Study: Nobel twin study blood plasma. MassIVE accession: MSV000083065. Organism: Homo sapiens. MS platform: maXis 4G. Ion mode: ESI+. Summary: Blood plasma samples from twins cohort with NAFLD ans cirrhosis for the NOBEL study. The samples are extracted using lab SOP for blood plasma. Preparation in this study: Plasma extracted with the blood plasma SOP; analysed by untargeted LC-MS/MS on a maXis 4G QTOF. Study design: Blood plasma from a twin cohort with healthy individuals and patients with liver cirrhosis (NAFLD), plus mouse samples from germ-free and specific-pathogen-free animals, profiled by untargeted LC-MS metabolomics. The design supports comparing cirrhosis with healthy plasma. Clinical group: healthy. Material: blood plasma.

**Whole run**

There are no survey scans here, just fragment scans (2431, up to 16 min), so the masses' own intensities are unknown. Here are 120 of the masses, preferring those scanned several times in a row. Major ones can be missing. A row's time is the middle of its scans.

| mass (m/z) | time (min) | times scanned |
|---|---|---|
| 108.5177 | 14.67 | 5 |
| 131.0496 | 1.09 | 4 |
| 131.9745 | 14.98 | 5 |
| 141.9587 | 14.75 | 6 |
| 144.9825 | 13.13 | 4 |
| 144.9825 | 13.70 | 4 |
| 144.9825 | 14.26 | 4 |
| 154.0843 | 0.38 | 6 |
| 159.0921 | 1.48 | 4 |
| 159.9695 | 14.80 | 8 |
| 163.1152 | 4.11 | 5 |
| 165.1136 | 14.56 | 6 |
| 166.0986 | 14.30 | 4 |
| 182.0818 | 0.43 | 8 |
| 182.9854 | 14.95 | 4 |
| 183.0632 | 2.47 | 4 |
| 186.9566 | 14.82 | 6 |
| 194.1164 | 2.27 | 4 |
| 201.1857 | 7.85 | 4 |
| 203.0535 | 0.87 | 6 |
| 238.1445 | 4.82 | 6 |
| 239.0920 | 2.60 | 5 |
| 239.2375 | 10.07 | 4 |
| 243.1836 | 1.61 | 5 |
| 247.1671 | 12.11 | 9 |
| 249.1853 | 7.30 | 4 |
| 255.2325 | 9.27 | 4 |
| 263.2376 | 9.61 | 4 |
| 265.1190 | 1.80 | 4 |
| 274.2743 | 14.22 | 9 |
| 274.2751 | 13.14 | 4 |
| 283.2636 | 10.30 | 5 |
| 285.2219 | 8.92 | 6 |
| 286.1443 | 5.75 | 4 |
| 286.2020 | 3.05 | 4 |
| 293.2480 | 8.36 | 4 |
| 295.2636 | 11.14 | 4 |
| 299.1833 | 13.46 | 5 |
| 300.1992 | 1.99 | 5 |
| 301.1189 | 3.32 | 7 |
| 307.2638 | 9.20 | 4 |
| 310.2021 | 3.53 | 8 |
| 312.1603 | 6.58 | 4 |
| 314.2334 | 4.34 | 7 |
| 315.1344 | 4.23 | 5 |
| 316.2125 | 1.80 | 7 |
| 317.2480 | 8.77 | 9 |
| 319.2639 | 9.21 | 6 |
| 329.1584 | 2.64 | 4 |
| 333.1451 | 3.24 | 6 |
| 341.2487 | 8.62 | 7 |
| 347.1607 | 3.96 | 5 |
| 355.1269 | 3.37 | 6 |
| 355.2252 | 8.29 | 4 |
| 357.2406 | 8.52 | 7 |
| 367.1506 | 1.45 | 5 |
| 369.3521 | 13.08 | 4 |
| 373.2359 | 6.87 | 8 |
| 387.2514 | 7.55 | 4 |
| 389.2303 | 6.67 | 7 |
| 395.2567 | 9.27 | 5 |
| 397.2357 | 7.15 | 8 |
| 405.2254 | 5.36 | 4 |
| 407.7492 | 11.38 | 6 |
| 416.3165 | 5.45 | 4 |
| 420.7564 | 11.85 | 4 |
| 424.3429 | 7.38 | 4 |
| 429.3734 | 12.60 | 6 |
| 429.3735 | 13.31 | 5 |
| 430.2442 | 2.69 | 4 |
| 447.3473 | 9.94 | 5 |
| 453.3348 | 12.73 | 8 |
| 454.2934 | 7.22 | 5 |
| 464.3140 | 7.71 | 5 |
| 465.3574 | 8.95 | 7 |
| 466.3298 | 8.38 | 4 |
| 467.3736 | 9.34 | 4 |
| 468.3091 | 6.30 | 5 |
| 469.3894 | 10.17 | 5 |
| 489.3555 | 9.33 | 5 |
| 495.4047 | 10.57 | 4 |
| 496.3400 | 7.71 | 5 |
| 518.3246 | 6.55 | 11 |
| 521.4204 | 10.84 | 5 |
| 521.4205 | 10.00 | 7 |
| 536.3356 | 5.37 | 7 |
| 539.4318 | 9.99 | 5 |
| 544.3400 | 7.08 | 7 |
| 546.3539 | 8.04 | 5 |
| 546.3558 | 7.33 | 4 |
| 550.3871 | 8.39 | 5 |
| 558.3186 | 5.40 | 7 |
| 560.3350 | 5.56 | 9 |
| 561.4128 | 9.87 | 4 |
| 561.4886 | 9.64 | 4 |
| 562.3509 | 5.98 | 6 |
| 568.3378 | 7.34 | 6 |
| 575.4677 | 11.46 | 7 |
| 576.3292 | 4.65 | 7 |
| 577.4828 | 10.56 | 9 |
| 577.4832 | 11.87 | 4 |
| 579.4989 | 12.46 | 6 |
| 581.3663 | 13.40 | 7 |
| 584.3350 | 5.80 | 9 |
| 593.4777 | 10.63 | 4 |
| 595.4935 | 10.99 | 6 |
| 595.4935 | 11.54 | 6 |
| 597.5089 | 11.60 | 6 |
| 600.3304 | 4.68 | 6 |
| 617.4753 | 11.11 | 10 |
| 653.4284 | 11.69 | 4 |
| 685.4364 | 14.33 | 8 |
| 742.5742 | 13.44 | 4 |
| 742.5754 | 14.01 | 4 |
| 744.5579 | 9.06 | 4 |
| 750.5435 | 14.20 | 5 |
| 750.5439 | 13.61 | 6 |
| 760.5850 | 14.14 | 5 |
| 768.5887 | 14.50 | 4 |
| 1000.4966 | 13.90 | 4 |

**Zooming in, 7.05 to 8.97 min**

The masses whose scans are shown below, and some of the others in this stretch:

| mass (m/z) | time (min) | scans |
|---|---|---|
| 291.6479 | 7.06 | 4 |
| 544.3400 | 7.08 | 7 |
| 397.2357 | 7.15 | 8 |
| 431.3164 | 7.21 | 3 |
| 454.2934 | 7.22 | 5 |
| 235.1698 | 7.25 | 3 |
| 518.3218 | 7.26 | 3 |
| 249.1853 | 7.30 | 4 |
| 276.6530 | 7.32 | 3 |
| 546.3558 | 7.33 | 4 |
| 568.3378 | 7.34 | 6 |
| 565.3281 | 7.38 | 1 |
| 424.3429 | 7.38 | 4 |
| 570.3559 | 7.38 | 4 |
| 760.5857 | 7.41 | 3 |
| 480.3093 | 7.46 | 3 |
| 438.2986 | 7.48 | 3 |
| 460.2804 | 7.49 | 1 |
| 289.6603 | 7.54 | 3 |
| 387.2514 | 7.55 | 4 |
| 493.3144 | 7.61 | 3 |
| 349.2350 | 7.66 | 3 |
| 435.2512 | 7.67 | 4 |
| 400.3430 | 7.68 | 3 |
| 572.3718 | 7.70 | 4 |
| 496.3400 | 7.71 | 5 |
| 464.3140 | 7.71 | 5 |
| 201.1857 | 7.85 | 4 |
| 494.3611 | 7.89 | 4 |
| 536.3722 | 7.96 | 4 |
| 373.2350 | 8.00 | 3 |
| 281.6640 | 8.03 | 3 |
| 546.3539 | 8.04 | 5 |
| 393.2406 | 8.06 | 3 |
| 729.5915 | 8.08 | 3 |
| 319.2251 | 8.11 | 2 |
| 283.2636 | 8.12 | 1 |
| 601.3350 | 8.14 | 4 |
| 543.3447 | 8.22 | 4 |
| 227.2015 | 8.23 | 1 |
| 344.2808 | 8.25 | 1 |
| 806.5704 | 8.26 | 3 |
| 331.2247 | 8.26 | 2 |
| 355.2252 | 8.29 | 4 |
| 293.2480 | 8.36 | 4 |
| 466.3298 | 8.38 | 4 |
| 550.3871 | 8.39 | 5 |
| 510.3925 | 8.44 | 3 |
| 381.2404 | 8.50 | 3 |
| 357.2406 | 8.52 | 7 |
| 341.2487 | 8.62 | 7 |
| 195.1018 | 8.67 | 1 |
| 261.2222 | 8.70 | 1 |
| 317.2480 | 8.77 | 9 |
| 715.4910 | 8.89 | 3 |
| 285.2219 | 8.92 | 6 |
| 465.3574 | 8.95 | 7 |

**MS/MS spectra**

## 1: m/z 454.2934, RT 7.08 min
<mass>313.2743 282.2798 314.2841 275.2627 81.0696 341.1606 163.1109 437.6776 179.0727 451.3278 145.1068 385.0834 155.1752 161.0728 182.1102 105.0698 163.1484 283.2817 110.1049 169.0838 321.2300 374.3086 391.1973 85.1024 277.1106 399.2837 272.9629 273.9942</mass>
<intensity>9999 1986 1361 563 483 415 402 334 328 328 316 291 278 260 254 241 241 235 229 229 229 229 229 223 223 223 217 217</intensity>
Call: LPE 16:0, C21H44NO7P, [M+H]+; lysophosphatidylethanolamine by its class-specific fragments. Branching and the place of the chain on the backbone are not determined.

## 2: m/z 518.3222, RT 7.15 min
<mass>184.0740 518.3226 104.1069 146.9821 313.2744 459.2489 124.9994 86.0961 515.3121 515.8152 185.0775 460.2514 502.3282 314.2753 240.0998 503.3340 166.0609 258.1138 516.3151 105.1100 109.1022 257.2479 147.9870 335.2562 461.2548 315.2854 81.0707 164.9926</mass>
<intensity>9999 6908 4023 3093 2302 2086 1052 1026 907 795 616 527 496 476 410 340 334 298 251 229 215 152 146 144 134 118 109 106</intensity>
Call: Composition C24H50NNaO7P+; not identified further. Confidence 1.00. Class: Glycerophospholipids.

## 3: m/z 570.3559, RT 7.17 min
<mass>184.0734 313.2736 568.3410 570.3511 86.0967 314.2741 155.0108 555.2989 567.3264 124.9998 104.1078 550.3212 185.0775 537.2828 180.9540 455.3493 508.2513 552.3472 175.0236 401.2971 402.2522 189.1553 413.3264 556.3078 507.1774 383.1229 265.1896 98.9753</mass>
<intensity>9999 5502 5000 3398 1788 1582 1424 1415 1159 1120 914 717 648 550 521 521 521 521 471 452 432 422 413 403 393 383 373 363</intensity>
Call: lysophosphatidylcholine; LPC 22:5; C30H52NO7P; [M+H]+. The chain is known only by its carbons and double bonds.

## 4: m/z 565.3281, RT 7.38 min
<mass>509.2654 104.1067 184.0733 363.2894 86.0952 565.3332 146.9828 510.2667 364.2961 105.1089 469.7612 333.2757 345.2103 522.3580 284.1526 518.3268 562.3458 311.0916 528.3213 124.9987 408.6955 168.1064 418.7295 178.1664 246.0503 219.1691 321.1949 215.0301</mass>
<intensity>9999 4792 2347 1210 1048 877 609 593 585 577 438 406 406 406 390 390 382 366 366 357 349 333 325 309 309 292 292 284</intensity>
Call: Precursor loses C4H8 to 509.2654. Low-mass fragments fit 104.1067 C5H14NO+. Possible markers: 104.1067 (choline). Candidate ion formulas, none certain: C33H45N2O6+, score 0.15.

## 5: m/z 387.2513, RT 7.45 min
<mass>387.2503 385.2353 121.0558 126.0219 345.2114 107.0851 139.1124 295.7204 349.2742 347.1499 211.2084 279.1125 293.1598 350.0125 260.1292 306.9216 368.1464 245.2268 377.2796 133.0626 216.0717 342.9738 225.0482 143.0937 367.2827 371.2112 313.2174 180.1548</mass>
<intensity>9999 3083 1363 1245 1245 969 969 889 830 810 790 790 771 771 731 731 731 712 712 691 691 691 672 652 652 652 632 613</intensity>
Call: Tentative composition C22H36NaO4+.

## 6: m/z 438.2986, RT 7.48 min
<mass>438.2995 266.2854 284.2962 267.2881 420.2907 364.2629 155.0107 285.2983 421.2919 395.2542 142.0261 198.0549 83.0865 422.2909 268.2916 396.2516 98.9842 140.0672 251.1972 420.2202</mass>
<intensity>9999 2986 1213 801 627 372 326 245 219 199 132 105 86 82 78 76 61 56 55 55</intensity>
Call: [M+H]+ of C21H44NO6P. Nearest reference: LPE O-16:1; the fit is partial.

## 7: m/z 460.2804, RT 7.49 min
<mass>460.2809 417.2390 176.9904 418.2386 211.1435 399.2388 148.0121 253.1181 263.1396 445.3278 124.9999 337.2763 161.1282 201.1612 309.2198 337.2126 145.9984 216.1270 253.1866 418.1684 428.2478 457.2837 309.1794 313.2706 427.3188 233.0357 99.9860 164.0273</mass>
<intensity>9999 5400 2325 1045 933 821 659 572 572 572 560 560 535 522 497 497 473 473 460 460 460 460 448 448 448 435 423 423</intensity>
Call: Appears at about the same time as scan 6, and the two masses fit one molecule, C21H44NO6P, as [M+H]+ there and [M+Na]+ here. A weak lead: LPE O-16:1, C21H44NO6P, [M+Na]+. A better scan would help confirm this. Confidence 0.54.

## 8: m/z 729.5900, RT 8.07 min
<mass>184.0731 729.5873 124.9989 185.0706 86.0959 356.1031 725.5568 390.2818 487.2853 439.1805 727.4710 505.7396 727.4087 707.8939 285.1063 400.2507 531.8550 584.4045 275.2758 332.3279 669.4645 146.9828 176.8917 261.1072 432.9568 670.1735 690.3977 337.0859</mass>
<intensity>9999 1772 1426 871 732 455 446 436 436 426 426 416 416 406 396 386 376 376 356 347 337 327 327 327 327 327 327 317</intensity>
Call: Probably SM 36:2;O2, C41H81N2O6P, as [M+H]+. Confidence 0.78.

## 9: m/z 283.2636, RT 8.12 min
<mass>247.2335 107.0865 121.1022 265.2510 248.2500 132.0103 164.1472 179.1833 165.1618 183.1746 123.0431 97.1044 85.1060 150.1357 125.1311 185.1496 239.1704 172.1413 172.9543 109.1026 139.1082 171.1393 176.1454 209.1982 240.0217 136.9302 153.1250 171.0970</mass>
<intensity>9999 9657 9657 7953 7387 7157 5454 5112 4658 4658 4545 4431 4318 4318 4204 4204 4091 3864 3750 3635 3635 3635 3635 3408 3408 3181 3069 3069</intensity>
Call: Composition C18H35O2+; not identified further. Much of the strong signal is not assigned to this ion.

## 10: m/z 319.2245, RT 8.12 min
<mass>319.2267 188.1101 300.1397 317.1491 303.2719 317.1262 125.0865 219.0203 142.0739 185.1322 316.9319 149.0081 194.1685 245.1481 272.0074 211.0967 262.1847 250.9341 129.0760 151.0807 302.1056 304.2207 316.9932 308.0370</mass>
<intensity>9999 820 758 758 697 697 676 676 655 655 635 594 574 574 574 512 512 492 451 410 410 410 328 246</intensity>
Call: Composition C18H32NaO3+; not identified further. Another ion of the same compound would help confirm this.

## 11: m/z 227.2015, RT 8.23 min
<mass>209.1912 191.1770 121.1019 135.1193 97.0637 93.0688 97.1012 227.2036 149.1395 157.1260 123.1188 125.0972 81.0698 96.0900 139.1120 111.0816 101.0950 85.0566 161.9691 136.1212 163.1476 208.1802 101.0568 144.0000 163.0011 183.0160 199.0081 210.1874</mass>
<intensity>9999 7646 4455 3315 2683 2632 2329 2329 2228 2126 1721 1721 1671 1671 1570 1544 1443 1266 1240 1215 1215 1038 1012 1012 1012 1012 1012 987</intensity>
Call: Precursor loses H2O to 209.1912. Composition C14H27O2+; not identified further.

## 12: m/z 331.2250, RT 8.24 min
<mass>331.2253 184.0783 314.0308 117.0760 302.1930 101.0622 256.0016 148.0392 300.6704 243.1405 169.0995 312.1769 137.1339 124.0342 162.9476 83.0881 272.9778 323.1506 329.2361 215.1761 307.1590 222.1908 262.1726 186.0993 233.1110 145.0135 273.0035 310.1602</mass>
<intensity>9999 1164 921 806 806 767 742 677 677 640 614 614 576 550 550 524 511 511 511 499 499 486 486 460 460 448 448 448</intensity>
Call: Tentative composition C19H32NaO3+. Another ion of the same compound would help confirm this.

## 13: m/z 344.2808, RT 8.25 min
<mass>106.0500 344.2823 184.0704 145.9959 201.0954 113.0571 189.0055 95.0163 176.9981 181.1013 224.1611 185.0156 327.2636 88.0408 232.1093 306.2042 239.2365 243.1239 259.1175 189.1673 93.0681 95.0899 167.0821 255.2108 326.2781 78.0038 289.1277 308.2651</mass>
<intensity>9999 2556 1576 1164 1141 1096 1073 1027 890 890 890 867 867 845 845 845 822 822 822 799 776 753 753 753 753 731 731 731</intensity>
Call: Tentative composition C19H38NO4+. Confidence 0.80.

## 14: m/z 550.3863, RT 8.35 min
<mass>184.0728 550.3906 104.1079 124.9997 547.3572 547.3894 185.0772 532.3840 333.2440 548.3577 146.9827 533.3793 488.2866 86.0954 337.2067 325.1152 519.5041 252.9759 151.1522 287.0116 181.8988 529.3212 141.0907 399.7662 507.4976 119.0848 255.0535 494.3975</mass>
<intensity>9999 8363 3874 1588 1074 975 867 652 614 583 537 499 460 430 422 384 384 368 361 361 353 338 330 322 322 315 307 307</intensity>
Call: Probably LPC 20:1, C28H56NO7P, as [M+H]+. Confidence 0.90.

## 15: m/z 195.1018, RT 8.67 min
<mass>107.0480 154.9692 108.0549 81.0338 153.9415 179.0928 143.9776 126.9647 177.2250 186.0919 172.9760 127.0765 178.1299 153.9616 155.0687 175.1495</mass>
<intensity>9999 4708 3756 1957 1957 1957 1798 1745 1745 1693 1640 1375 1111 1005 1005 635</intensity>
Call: Low-mass fragments fit 127.0765 C7H11O2+, 81.0338 C5H5O+.

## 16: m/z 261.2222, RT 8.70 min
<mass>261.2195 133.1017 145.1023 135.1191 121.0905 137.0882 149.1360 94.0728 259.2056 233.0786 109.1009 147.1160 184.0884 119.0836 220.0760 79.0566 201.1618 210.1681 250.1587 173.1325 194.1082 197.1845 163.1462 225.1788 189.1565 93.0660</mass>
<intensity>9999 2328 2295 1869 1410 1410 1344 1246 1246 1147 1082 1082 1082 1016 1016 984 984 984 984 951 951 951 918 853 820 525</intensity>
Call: Low-mass fragments fit 173.1325 C13H17+, 145.1023 C11H13+, 133.1017 C10H13+, 109.1009 C8H13+.

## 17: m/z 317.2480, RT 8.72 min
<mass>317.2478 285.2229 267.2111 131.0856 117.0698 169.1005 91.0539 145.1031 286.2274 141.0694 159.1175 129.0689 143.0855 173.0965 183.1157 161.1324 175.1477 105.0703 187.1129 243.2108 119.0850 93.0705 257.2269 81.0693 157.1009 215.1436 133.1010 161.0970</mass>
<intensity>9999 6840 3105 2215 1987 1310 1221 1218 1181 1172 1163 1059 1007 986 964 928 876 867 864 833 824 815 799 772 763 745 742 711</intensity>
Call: Precursor loses CH4O to 285.2229, C2H4O2 to 257.2269. Ion C21H33O2+, likely [M+H]+ of C21H32O2; structure open. Confidence 0.75. Class: Fatty Acyls.

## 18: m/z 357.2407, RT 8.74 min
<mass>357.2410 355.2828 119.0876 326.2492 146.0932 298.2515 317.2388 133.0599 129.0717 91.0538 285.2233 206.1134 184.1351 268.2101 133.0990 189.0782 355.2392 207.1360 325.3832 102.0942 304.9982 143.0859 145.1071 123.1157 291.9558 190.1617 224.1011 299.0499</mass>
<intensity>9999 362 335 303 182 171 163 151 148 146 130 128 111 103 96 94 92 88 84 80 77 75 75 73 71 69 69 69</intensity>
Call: Tentative composition C21H34NaO3+. A better scan would help confirm this.

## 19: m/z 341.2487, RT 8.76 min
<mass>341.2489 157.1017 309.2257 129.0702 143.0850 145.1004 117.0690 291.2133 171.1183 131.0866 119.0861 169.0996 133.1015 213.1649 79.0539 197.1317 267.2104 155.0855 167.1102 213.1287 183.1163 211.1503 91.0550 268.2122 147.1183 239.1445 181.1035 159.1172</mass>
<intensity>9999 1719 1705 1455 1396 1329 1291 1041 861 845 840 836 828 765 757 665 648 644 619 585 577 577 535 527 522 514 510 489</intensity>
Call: Composition C23H33O2+; not identified further.

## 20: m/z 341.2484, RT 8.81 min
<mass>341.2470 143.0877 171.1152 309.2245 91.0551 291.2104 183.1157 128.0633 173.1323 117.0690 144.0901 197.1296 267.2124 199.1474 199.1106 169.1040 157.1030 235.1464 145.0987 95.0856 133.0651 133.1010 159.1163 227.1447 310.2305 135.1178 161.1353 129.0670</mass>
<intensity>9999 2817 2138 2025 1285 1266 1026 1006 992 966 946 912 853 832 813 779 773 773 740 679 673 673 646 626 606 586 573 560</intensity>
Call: Composition C23H33O2+; not identified further. A better scan would help confirm this.

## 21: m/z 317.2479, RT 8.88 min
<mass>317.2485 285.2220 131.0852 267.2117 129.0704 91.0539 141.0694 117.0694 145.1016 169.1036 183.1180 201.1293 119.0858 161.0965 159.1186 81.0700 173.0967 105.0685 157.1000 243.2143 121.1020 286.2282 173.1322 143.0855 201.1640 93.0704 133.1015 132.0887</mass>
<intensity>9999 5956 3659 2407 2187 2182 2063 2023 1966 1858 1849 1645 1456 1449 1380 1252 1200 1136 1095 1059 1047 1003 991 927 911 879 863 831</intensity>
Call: Precursor loses CH4O to 285.2220. Ion C21H33O2+, likely [M+H]+ of C21H32O2; structure open. Confidence 0.75.

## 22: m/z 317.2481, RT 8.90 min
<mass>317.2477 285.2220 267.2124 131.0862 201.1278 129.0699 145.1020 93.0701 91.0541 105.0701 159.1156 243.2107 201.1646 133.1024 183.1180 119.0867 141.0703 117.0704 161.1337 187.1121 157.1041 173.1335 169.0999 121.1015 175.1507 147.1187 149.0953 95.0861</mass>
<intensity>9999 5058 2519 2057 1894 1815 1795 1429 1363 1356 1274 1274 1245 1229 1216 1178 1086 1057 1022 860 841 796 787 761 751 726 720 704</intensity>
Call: Precursor loses CH4O to 285.2220. Ion C21H33O2+, likely [M+H]+ of C21H32O2; structure open. Confidence 0.75.

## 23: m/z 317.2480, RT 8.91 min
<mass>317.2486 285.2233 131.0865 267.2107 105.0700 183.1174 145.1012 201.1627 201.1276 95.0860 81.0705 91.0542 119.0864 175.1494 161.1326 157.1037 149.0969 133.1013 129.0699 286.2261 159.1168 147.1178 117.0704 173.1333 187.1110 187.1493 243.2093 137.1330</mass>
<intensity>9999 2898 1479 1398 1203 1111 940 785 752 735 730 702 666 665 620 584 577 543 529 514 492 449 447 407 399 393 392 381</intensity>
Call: Ion C21H33O2+, likely [M+H]+ of C21H32O2; structure open. Confidence 0.75.

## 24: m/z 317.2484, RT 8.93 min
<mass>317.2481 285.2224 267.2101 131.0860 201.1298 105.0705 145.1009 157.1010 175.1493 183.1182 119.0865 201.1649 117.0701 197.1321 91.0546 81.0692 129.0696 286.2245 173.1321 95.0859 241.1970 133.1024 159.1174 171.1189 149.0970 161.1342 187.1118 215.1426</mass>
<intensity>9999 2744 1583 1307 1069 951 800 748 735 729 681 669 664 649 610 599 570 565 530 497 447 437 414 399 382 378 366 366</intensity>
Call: Precursor loses CH4O to 285.2224. Ion C21H33O2+, likely [M+H]+ of C21H32O2; structure open. Confidence 0.76.

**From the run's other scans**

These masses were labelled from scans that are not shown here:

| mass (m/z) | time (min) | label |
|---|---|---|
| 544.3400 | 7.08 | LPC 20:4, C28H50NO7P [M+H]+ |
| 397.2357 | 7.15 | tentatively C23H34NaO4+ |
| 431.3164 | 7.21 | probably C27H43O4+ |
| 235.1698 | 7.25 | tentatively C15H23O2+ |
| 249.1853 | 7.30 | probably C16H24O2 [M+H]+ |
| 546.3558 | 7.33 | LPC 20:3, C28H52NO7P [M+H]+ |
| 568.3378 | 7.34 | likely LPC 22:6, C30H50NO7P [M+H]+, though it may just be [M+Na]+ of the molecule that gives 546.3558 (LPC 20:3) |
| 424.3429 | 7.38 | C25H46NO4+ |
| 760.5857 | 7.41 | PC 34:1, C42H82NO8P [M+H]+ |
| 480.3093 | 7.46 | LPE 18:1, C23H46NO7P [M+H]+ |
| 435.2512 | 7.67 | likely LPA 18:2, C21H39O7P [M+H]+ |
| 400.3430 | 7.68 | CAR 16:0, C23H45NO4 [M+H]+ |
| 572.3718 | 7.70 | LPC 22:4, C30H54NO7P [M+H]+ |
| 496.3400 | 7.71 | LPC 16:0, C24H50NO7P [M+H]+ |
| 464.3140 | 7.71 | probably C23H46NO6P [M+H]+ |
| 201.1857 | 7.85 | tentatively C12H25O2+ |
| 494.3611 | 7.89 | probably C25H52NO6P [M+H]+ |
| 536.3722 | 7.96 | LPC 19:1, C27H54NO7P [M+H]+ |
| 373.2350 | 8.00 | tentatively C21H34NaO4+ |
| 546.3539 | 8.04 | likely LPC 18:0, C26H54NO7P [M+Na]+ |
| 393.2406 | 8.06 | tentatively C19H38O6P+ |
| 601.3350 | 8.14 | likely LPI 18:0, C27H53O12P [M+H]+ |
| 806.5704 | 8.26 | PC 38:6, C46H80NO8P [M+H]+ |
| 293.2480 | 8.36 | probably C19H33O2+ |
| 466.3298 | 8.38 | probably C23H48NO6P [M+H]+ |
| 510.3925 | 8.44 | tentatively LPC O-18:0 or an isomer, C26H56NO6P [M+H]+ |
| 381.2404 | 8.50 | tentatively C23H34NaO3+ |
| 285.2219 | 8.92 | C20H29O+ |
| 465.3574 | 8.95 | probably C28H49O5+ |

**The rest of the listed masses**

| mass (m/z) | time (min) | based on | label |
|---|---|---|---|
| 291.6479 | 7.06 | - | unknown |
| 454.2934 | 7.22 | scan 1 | LPE 16:0, C21H44NO7P [M+H]+ |
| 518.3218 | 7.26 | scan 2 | C24H50NNaO7P+ |
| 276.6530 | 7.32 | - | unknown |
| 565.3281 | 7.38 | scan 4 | unknown |
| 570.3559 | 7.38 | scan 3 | LPC 22:5, C30H52NO7P [M+H]+ |
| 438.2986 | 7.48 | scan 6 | tentatively LPE O-16:1 or an isomer, C21H44NO6P [M+H]+ |
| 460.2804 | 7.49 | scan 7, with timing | probably [M+Na]+ of the molecule that gives 438.2986 (tentatively LPE O-16:1 or an isomer) |
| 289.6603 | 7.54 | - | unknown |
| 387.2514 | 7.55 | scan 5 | tentatively C22H36NaO4+ |
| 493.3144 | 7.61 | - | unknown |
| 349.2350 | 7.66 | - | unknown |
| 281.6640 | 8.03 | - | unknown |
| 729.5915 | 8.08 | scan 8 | likely SM 36:2;O2, C41H81N2O6P [M+H]+ |
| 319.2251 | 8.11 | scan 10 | probably C18H32NaO3+ |
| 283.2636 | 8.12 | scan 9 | probably C18H35O2+ (the spectrum may be mixed) |
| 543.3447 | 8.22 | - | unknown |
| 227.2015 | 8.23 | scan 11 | probably C14H27O2+ |
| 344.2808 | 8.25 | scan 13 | tentatively C19H38NO4+ |
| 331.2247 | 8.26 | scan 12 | tentatively C19H32NaO3+ |
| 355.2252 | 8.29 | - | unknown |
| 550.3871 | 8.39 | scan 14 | likely LPC 20:1, C28H56NO7P [M+H]+ |
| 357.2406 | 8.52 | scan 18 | tentatively C21H34NaO3+ |
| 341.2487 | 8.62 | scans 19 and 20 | probably C23H33O2+ |
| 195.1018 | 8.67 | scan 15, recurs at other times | unknown (perhaps background, or a peak's tail) |
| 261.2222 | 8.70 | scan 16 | unknown |
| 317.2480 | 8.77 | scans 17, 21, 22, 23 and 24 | probably C21H32O2 [M+H]+ |
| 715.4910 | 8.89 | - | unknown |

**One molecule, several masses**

- At 7.48 min, 2 masses probably come from one molecule, tentatively LPE O-16:1 or an isomer (C21H44NO6P): 438.2986 [M+H]+ and 460.2804 [M+Na]+.